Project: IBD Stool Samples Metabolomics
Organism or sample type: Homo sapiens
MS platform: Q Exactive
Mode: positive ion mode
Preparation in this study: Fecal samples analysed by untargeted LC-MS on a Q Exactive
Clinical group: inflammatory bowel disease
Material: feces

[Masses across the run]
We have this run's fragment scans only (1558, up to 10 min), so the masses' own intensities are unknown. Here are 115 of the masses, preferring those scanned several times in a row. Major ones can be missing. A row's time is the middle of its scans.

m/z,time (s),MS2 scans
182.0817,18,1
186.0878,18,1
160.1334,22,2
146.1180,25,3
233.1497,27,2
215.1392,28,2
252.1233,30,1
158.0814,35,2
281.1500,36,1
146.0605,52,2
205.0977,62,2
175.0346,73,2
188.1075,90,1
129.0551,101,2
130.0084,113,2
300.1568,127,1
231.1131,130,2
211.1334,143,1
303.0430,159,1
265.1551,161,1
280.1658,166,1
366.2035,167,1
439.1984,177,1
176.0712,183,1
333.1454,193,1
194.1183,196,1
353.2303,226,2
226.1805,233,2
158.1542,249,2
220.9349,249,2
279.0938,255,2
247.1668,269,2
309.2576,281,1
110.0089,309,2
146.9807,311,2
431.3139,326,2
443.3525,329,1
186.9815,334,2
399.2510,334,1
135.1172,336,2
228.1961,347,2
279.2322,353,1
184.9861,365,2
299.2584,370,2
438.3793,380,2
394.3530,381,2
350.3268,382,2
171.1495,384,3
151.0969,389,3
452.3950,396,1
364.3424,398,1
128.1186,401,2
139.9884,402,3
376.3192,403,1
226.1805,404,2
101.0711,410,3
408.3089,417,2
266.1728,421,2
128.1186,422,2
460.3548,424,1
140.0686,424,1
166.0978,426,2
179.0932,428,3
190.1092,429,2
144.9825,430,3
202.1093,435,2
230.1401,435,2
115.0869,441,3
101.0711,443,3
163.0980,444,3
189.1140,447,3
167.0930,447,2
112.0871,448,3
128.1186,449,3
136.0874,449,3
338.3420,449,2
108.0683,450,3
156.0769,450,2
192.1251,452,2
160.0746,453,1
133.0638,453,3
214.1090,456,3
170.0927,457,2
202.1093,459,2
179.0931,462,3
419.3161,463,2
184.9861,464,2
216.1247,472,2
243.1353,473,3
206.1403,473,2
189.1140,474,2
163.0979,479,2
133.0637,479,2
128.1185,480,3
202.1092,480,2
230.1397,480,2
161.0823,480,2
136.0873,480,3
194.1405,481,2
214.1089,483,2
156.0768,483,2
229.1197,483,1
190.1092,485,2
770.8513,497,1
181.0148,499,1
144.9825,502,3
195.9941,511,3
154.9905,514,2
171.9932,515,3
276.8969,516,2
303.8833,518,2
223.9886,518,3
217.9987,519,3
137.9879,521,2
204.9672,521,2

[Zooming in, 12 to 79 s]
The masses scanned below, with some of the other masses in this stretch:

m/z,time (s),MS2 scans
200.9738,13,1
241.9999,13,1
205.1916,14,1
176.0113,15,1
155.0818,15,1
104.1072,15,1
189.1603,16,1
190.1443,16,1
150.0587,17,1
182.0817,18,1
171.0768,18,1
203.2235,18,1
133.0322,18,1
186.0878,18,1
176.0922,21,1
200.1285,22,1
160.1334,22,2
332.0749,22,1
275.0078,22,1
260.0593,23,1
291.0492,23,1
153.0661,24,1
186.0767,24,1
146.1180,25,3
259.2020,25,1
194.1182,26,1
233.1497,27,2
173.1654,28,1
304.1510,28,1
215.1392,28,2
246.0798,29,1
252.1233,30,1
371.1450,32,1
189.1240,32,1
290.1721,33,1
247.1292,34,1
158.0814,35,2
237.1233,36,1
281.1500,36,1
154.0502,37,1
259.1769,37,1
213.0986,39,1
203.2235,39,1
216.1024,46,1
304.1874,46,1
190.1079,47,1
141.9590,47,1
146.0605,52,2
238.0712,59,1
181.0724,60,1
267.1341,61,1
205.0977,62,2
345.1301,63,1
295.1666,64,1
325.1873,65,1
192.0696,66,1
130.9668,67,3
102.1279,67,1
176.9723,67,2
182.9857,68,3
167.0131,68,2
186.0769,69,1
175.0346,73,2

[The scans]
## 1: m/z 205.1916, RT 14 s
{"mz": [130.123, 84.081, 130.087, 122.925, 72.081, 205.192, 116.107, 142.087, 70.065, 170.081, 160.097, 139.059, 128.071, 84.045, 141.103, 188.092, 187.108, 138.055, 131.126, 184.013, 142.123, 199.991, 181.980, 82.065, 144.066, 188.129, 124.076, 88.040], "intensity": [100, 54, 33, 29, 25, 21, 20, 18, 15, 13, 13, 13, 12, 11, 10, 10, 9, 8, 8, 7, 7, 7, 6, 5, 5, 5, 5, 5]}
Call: Tentative composition C10H25N2O2+.
Candidates for C10H24N2O2 [M+H]+, with the chance of each: 3-[4-(3-hydroxypropylamino)butylamino]propan-1-ol, OCCCNCCCCNCCCO 0.09; 1-[4-(3-hydroxypropylamino)butylamino]propan-2-ol, CC(O)CNCCCCNCCCO 0.04; not listed 0.87
Peak formulas, by exact mass: 205.192 C10H25N2O2+ (precursor); 142.123 C8H16NO+; 130.123 C7H16NO+ (C3H9NO lost); 116.107 C6H14NO+ (C4H11NO lost); 88.040 C3H6NO2+; 84.081 C5H10N+; 84.045 C4H6NO+; 82.065 C5H8N+; 72.081 C4H10N+; 70.065 C4H8N+

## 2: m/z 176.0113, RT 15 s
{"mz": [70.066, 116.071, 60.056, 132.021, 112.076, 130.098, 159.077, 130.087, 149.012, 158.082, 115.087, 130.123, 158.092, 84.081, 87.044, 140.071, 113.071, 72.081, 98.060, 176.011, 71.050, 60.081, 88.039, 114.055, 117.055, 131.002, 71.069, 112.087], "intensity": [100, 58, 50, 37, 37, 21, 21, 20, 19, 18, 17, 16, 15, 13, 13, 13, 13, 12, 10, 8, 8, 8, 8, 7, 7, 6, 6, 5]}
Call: Tentative composition C7H7KNO2+. Another ion of the same compound would help confirm this. Some main peaks are unassigned, so the spectrum may be mixed.

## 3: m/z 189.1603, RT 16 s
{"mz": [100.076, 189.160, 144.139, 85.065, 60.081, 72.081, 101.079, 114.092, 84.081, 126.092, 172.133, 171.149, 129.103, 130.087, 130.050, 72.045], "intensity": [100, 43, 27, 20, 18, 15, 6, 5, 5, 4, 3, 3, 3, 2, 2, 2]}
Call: Tentative composition C9H21N2O2+. This scan alone may not settle the call.
Peak formulas, by exact mass: 189.160 C9H21N2O2+ (precursor); 144.139 C8H18NO+ (CH3NO lost); 126.092 C7H12NO+; 114.092 C6H12NO+ (C3H9NO lost); 100.076 C5H10NO+ (C4H11NO lost); 85.065 C5H9O+; 84.081 C5H10N+; 72.081 C4H10N+; 60.081 C3H10N+

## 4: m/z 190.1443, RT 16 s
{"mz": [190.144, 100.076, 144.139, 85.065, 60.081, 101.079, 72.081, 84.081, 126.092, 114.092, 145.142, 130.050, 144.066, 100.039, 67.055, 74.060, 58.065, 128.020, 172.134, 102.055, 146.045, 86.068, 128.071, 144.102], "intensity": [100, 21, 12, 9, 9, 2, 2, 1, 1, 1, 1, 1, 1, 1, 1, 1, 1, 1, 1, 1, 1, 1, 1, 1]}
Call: Tentative composition C9H20NO3+.
Peak formulas, by exact mass: 190.144 C9H20NO3+ (precursor); 144.139 C8H18NO+ (CH2O2 lost); 126.092 C7H12NO+; 114.092 C6H12NO+ (C3H8O2 lost); 100.076 C5H10NO+ (C4H10O2 lost); 85.065 C5H9O+; 84.081 C5H10N+; 72.081 C4H10N+; 60.081 C3H10N+

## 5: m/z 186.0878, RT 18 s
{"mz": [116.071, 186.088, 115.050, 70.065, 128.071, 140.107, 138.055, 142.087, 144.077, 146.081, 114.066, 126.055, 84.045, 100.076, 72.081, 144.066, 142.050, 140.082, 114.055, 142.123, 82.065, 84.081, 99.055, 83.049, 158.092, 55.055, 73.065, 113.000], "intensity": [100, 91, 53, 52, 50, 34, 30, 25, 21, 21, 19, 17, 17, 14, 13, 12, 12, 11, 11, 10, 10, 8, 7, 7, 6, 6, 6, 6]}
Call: Tentative composition C7H12N3O3+.
Candidates for C7H11N3O3 [M+H]+, with the chance of each: N=C(N)C(=O)N1CCCC1C(=O)O (in silico) 0.11; not listed 0.89
Peak formulas, by exact mass: 186.088 C7H12N3O3+ (precursor); 158.092 C6H12N3O2+ (CO lost); 146.081 C6H12NO3+ (CN2 lost); 144.077 C5H10N3O2+ (C2H2O lost); 144.066 C6H10NO3+ (CH2N2 lost); 142.050 C6H8NO3+ (CH4N2 lost); 140.082 C6H10N3O+ (CH2O2 lost); 128.071 C6H10NO2+ (CH2N2O lost); 126.055 C6H8NO2+ (CH4N2O lost); 116.071 C5H10NO2+ (C2H2N2O lost); 115.050 C4H7N2O2+ (C3H5NO lost); 114.066 C4H8N3O+ (C3H4O2 lost); 114.055 C5H8NO2+ (C2H4N2O lost); 100.076 C5H10NO+ (C2H2N2O2 lost); 99.055 C4H7N2O+ (C3H5NO2 lost); 84.081 C5H10N+; 84.045 C4H6NO+; 83.049 C5H7O+; 82.065 C5H8N+; 73.065 C4H9O+; 72.081 C4H10N+; 70.065 C4H8N+; 55.055 C4H7+

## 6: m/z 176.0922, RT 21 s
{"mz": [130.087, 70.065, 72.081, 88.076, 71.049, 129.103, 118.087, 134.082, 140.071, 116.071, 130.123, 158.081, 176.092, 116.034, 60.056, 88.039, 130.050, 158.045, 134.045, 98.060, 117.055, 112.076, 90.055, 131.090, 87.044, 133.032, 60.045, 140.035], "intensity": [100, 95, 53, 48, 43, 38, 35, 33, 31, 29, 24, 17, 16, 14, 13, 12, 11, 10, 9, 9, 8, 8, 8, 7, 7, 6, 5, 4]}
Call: Likely formula C7H13NO4 ([M+H]+, ion C7H14NO4+).
Peak formulas, by exact mass: 176.092 C7H14NO4+ (precursor); 158.081 C7H12NO3+ (H2O lost); 140.071 C7H10NO2+ (2 H2O lost); 134.082 C5H12NO3+ (C2H2O lost); 134.045 C4H8NO4+ (C3H6 lost); 130.087 C6H12NO2+ (CH2O2 lost); 130.050 C5H8NO3+ (C2H6O lost); 118.087 C5H12NO2+ (C2H2O2 lost); 117.055 C5H9O3+ (C2H5NO lost); 116.071 C5H10NO2+ (C2H4O2 lost); 116.034 C4H6NO3+ (C3H8O lost); 112.076 C6H10NO+ (CH2O2 + H2O lost); 98.060 C5H8NO+ (C2H6O3 lost); 90.055 C3H8NO2+ (C4H6O2 lost); 88.076 C4H10NO+ (C3H4O3 lost); 88.039 C3H6NO2+ (C4H8O2 lost); 87.044 C4H7O2+ (C3H7NO2 lost); 72.081 C4H10N+; 71.049 C4H7O+; 70.065 C4H8N+; 60.045 C2H6NO+

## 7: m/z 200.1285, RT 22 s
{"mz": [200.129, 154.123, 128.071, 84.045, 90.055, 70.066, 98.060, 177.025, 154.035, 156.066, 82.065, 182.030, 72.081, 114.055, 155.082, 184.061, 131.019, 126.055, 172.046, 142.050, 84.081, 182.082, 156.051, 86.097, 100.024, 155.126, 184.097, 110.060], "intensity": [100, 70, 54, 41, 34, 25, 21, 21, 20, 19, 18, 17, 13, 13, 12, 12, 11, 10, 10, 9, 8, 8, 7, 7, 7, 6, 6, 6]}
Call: The ion is C10H18NO3+.
Peak formulas, by exact mass: 200.129 C10H18NO3+ (precursor); 184.097 C9H14NO3+ (CH4 lost); 156.066 C7H10NO3+ (C3H8 lost); 154.123 C9H16NO+ (CH2O2 lost); 142.050 C6H8NO3+ (C4H10 lost); 128.071 C6H10NO2+ (C4H8O lost); 126.055 C6H8NO2+ (C4H10O lost); 114.055 C5H8NO2+ (C5H10O lost); 110.060 C6H8NO+ (C4H10O2 lost); 98.060 C5H8NO+; 90.055 C3H8NO2+; 86.097 C5H12N+; 84.081 C5H10N+; 84.045 C4H6NO+; 82.065 C5H8N+; 72.081 C4H10N+; 70.066 C4H8N+

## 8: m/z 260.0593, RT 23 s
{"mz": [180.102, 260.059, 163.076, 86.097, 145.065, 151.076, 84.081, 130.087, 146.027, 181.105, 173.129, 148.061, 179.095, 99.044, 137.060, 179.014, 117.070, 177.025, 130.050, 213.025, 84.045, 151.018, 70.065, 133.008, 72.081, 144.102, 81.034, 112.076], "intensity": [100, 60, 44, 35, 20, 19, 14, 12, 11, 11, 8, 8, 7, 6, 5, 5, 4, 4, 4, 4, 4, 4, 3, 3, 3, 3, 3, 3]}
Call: Likely formula C10H13NO5S ([M+H]+, ion C10H14NO5S+).
Peak formulas, by exact mass: 260.059 C10H14NO5S+ (precursor); 180.102 C10H14NO2+ (SO3 lost); 163.076 C10H11O2+ (H3NO3S lost); 151.076 C9H11O2+; 148.061 C5H10NO4+; 146.027 C5H8NO2S+; 137.060 C8H9O2+; 130.087 C6H12NO2+; 130.050 C5H8NO3+; 117.070 C9H9+; 99.044 C5H7O2+; 84.081 C5H10N+

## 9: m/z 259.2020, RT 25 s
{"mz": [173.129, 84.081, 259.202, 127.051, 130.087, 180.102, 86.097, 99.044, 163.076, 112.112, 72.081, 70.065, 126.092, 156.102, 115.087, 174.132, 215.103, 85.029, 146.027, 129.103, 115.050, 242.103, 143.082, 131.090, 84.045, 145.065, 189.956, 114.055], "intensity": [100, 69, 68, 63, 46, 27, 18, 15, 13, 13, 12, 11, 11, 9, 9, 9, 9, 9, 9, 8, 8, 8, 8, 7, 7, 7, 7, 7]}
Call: The ion is C13H27N2O3+. This scan alone may not settle the call.
Peak formulas, by exact mass: 259.202 C13H27N2O3+ (precursor); 173.129 C8H17N2O2+ (C5H10O lost); 156.102 C8H14NO2+; 143.082 C6H11N2O2+; 130.087 C6H12NO2+; 129.103 C6H13N2O+; 127.051 C5H7N2O2+; 126.092 C7H12NO+; 115.087 C5H11N2O+; 115.050 C4H7N2O2+; 114.055 C5H8NO2+; 112.112 C7H14N+; 99.044 C5H7O2+; 86.097 C5H12N+; 85.029 C4H5O2+; 84.081 C5H10N+; 84.045 C4H6NO+; 72.081 C4H10N+; 70.065 C4H8N+

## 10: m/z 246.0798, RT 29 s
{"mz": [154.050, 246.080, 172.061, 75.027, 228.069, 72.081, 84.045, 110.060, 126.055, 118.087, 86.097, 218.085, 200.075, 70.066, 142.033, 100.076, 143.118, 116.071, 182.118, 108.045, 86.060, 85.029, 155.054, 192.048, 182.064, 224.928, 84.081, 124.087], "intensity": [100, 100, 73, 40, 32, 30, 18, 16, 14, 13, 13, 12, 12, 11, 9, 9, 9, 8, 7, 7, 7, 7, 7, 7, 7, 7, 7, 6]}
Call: Likely formula C10H15NO4S ([M+H]+, ion C10H16NO4S+).
Peak formulas, by exact mass: 246.080 C10H16NO4S+ (precursor); 228.069 C10H14NO3S+ (H2O lost); 218.085 C9H16NO3S+ (CO lost); 200.075 C9H14NO2S+ (CH2O2 lost); 192.048 C10H10NOS+ (3 H2O lost); 182.118 C10H16NO2+ (O2S lost); 182.064 C9H12NOS+ (CH2O2 + H2O lost); 172.061 C7H10NO4+ (C3H6S lost); 154.050 C7H8NO3+ (C3H8OS lost); 142.033 C6H8NOS+; 126.055 C6H8NO2+; 118.087 C5H12NO2+; 116.071 C5H10NO2+; 110.060 C6H8NO+; 108.045 C6H6NO+; 100.076 C5H10NO+; 86.097 C5H12N+; 86.060 C4H8NO+; 85.029 C4H5O2+; 84.081 C5H10N+; 84.045 C4H6NO+; 75.027 C3H7S+; 72.081 C4H10N+; 70.066 C4H8N+

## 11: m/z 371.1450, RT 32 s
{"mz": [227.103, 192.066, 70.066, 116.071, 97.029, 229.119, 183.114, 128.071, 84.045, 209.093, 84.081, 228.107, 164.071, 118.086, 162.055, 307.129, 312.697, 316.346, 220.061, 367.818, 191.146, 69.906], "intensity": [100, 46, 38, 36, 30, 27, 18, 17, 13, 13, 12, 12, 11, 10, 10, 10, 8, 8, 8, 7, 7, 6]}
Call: The ion is C16H23N2O8+. Class: Carboxylic acids and derivatives.
Peak formulas, by exact mass: 307.129 C15H19N2O5+ (CH2O2 + H2O lost); 229.119 C10H17N2O4+; 227.103 C10H15N2O4+; 220.061 C11H10NO4+; 209.093 C10H13N2O3+; 192.066 C10H10NO3+; 183.114 C9H15N2O2+; 164.071 C9H10NO2+; 162.055 C9H8NO2+; 128.071 C6H10NO2+; 118.086 C5H12NO2+; 116.071 C5H10NO2+; 97.029 C5H5O2+; 84.081 C5H10N+; 84.045 C4H6NO+; 70.066 C4H8N+

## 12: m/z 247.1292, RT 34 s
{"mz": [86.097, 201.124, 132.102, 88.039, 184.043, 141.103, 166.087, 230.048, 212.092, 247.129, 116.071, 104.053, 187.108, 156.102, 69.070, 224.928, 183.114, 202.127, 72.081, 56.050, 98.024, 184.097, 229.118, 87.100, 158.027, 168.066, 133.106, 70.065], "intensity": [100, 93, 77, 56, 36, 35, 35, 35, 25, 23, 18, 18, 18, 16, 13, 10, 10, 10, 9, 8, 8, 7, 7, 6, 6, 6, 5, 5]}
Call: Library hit: aspartylleucine; C10H18N2O5; [M+H]+; CC(C)CC(NC(=O)C(N)CC(=O)O)C(=O)O. Regioisomers cannot be ruled out by MS2. Belongs to Carboxylic acids and derivatives.
Peak formulas, by exact mass: 247.129 C10H19N2O5+ (precursor); 229.118 C10H17N2O4+ (H2O lost); 212.092 C10H14NO4+ (H2O + NH3 lost); 201.124 C9H17N2O3+ (CH2O2 lost); 187.108 C8H15N2O3+ (C2H4O2 lost); 184.097 C9H14NO3+ (CH5NO2 lost); 183.114 C9H15N2O2+ (CH2O2 + H2O lost); 166.087 C9H12NO2+; 156.102 C8H14NO2+ (C2H5NO3 lost); 141.103 C7H13N2O+; 132.102 C6H14NO2+; 116.071 C5H10NO2+; 98.024 C4H4NO2+; 88.039 C3H6NO2+; 86.097 C5H12N+; 72.081 C4H10N+; 70.065 C4H8N+; 69.070 C5H9+; 56.050 C3H6N+

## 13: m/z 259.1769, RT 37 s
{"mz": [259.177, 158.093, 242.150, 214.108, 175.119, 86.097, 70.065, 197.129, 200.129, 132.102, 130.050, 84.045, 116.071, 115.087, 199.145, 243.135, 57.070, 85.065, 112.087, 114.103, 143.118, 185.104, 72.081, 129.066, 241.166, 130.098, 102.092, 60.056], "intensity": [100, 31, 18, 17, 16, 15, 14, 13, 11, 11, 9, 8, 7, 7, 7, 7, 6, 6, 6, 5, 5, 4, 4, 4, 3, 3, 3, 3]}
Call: Likely formula C11H22N4O3 ([M+H]+, ion C11H23N4O3+). Class: Carboxylic acids and derivatives.
Peak formulas, by exact mass: 259.177 C11H23N4O3+ (precursor); 242.150 C11H20N3O3+ (NH3 lost); 241.166 C11H21N4O2+ (H2O lost); 200.129 C10H18NO3+ (CH5N3 lost); 199.145 C10H19N2O2+ (CH4N2O lost); 197.129 C10H17N2O2+ (CH6N2O lost); 185.104 C7H13N4O2+ (C4H10O lost); 175.119 C6H15N4O2+ (C5H8O lost); 158.093 C6H12N3O2+; 143.118 C7H15N2O+; 132.102 C6H14NO2+; 130.098 C5H12N3O+; 130.050 C5H8NO3+; 129.066 C5H9N2O2+; 116.071 C5H10NO2+; 115.087 C5H11N2O+; 114.103 C5H12N3+; 112.087 C5H10N3+; 102.092 C5H12NO+; 86.097 C5H12N+; 85.065 C5H9O+; 84.045 C4H6NO+; 72.081 C4H10N+; 70.065 C4H8N+; 57.070 C4H9+

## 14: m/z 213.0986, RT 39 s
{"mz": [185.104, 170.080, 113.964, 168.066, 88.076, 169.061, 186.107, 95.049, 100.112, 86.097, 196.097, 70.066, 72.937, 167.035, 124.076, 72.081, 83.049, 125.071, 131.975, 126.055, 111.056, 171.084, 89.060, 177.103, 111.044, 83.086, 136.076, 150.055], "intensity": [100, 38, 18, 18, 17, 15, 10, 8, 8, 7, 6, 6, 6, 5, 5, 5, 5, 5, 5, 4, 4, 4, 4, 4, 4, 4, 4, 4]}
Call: Likely formula C8H12N4O3 ([M+H]+, ion C8H13N4O3+). Class: Diazines.
Candidates for C8H12N4O3 [M+H]+, with the chance of each: CN(C=O)c1c(N)n(C)c(=O)n(C)c1=O 0.49; not listed 0.51
Peak formulas, by exact mass: 185.104 C7H13N4O2+ (CO lost); 170.080 C6H10N4O2+•; 169.061 C7H9N2O3+ (CH4N2 lost); 126.055 C6H8NO2+ (C2H5N3O lost); 125.071 C6H9N2O+ (C2H4N2O2 lost); 124.076 C7H10NO+ (CH3N3O2 lost); 111.056 C5H7N2O+; 95.049 C6H7O+; 89.060 C4H9O2+; 88.076 C4H10NO+; 86.097 C5H12N+; 83.049 C5H7O+; 72.081 C4H10N+; 70.066 C4H8N+

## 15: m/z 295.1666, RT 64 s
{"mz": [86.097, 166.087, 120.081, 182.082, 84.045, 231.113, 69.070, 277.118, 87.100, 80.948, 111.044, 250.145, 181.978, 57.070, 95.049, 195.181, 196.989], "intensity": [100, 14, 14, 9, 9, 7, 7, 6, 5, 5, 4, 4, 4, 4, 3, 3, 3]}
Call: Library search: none. Formula: undetermined. Fragments with one fitting formula: 166.087 C9H12NO2+, 120.081 C8H10N+, 86.097 C5H12N+, 84.045 C4H6NO+, 69.070 C5H9+.

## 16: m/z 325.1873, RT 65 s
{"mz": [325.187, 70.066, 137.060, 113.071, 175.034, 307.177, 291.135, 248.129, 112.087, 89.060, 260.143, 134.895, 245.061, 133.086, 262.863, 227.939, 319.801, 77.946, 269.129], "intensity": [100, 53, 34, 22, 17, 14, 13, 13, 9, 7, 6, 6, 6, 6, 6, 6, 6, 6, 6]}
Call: The ion is C15H25N4O4+.
Candidates for C15H24N4O4 [M+H]+, with the chance of each: COc1cc(CCC(=O)NCCC(O)CNC(=N)N)ccc1O (in silico) 0.13; not listed 0.87
Peak formulas, by exact mass: 325.187 C15H25N4O4+ (precursor); 307.177 C15H23N4O3+ (H2O lost); 248.129 C14H18NO3+ (CH7N3O lost); 137.060 C8H9O2+; 113.071 C5H9N2O+; 112.087 C5H10N3+; 70.066 C4H8N+

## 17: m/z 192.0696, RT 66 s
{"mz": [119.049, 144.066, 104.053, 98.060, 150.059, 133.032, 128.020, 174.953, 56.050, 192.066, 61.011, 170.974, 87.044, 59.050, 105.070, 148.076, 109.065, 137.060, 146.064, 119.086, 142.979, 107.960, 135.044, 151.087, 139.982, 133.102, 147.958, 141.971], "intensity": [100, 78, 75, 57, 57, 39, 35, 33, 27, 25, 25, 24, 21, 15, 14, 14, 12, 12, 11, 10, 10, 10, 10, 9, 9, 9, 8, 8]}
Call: Tentatively N-acetyl-dl-methionine, CSCCC(NC(C)=O)C(=O)O (C7H13NO3S, [M+H]+). Class: Carboxylic acids and derivatives.
Candidates for C7H13NO3S [M+H]+, with the chance of each: N-acetyl-dl-methionine, CSCCC(NC(C)=O)C(=O)O 0.54; not listed 0.46
Peak formulas, by exact mass: 150.059 C5H12NO2S+ (C2H2O lost); 146.064 C6H12NOS+ (CH2O2 lost); 144.066 C6H10NO3+ (CH4S lost); 133.032 C5H9O2S+ (C2H5NO lost); 109.065 C7H9O+; 104.053 C4H10NS+ (C3H4O3 lost); 98.060 C5H8NO+ (C2H6O2S lost); 87.044 C4H7O2+; 61.011 C2H5S+; 59.050 C3H7O+; 56.050 C3H6N+

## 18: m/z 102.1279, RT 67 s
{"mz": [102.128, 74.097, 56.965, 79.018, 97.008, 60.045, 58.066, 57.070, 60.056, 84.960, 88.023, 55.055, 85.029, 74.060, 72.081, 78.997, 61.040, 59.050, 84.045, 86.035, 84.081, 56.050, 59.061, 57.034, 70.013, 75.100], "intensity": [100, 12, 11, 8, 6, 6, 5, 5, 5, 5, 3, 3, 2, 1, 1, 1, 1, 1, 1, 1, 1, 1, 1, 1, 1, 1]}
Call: Tentatively Triethylamine, CCN(CC)CC (C6H15N, [M+H]+).

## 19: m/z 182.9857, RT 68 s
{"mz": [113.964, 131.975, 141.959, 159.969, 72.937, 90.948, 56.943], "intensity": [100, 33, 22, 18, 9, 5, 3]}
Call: Likely inorganic or metal-containing ion.

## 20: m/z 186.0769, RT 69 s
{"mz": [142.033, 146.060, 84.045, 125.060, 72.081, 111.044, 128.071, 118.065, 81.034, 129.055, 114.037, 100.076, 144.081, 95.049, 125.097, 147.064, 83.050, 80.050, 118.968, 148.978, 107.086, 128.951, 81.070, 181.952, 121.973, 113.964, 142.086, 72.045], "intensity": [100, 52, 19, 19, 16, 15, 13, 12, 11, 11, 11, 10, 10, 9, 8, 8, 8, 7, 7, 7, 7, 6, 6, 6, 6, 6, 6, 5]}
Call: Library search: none. Formula: undetermined. Losses from the precursor: C2H5NO2 to 111.044, C3H2O3 to 100.076. Fragments with one fitting formula: 144.081 C10H10N+, 142.086 C7H12NO2+, 129.055 C6H9O3+, 128.071 C6H10NO2+, 125.060 C7H9O2+, 118.065 C8H8N+, 111.044 C6H7O2+, 107.086 C8H11+, 100.076 C5H10NO+, 95.049 C6H7O+, 84.045 C4H6NO+, 83.050 C5H7O+, 81.070 C6H9+, 81.034 C5H5O+, 80.050 C5H6N+, 72.081 C4H10N+.

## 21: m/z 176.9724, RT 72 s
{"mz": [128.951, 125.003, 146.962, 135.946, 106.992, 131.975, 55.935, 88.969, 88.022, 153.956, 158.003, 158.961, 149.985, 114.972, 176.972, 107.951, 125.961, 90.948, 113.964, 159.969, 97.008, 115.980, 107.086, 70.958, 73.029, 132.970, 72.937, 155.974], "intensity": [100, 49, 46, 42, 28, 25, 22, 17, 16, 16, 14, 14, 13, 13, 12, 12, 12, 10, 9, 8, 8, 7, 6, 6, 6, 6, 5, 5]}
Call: Likely inorganic or metal-containing ion.

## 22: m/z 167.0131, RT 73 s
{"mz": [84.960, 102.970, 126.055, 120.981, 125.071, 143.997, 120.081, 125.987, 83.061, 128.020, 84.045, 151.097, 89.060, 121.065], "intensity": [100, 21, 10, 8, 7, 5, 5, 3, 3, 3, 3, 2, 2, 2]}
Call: Likely calcium adduct ion: CaC5H7N2O2+.

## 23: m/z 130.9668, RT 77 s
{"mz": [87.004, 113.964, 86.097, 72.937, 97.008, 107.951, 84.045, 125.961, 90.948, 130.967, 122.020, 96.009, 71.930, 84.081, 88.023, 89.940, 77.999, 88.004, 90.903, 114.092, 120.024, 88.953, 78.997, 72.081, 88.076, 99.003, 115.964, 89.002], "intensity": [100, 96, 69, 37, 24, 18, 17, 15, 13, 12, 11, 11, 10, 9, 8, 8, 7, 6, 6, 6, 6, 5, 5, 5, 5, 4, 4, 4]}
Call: Likely iron adduct ion: FeC2H5NO2+. This scan alone may not settle the call.

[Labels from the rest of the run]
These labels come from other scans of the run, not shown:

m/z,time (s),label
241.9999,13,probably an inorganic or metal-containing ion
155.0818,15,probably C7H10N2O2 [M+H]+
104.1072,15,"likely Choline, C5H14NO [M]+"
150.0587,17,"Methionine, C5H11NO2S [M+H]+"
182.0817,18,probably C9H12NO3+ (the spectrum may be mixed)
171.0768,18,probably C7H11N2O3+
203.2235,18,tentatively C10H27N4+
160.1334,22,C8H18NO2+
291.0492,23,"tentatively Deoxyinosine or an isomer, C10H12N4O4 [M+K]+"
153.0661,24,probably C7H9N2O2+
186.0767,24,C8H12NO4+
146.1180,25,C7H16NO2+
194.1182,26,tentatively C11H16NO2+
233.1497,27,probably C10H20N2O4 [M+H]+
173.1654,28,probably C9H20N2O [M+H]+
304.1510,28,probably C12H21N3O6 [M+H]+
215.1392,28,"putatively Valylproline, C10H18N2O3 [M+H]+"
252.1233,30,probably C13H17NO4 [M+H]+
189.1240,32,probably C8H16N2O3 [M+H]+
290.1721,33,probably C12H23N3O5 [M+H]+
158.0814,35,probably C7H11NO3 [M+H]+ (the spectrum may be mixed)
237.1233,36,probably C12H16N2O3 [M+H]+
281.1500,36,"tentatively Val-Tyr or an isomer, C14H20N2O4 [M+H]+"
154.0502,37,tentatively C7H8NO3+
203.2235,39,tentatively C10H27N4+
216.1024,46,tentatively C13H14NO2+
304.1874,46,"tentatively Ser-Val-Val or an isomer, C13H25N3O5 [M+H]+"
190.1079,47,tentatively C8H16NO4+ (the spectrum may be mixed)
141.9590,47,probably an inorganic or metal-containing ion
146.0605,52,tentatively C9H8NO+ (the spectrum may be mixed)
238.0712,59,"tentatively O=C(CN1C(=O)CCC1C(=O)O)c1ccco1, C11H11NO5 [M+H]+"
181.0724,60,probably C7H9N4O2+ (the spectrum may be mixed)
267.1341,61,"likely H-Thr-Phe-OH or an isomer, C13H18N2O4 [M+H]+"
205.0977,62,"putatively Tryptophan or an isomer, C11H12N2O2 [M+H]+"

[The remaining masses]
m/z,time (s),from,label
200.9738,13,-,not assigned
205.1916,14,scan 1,tentatively C10H25N2O2+
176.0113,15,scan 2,tentatively C7H7KNO2+ (the spectrum may be mixed)
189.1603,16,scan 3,tentatively C9H21N2O2+
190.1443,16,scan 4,tentatively C9H20NO3+
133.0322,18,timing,probably [M+H-NH3]+ of the molecule that gives 150.0587 (Methionine)
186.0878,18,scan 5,tentatively C7H12N3O3+
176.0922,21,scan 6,probably C7H13NO4 [M+H]+
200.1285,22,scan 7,C10H18NO3+
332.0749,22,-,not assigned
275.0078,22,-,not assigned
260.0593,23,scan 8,probably C10H13NO5S [M+H]+
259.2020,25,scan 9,probably C13H27N2O3+
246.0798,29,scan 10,probably C10H15NO4S [M+H]+
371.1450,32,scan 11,C16H23N2O8+
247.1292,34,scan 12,"putatively aspartylleucine or an isomer, C10H18N2O5 [M+H]+"
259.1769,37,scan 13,probably C11H22N4O3 [M+H]+
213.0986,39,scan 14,probably C8H12N4O3 [M+H]+
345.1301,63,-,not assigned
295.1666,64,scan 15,not assigned
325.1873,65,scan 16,C15H25N4O4+
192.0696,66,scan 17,"tentatively N-acetyl-dl-methionine, C7H13NO3S [M+H]+"
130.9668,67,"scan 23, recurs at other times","probably an iron adduct ion (perhaps background, or a peak's tail)"
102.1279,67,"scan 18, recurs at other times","tentatively Triethylamine, C6H15N [M+H]+, usually a lab contaminant (perhaps background, or a peak's tail)"
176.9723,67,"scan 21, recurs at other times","probably an inorganic or metal-containing ion (perhaps background, or a peak's tail)"
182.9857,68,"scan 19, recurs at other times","probably an inorganic or metal-containing ion (perhaps background, or a peak's tail)"
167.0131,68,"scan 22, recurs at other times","probably a calcium adduct ion (perhaps background, or a peak's tail)"
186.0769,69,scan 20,not assigned
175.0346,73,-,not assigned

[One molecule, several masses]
- At 17 s, 2 masses probably come from one molecule, Methionine (C5H11NO2S): 150.0587 [M+H]+ and 133.0322 [M+H-NH3]+.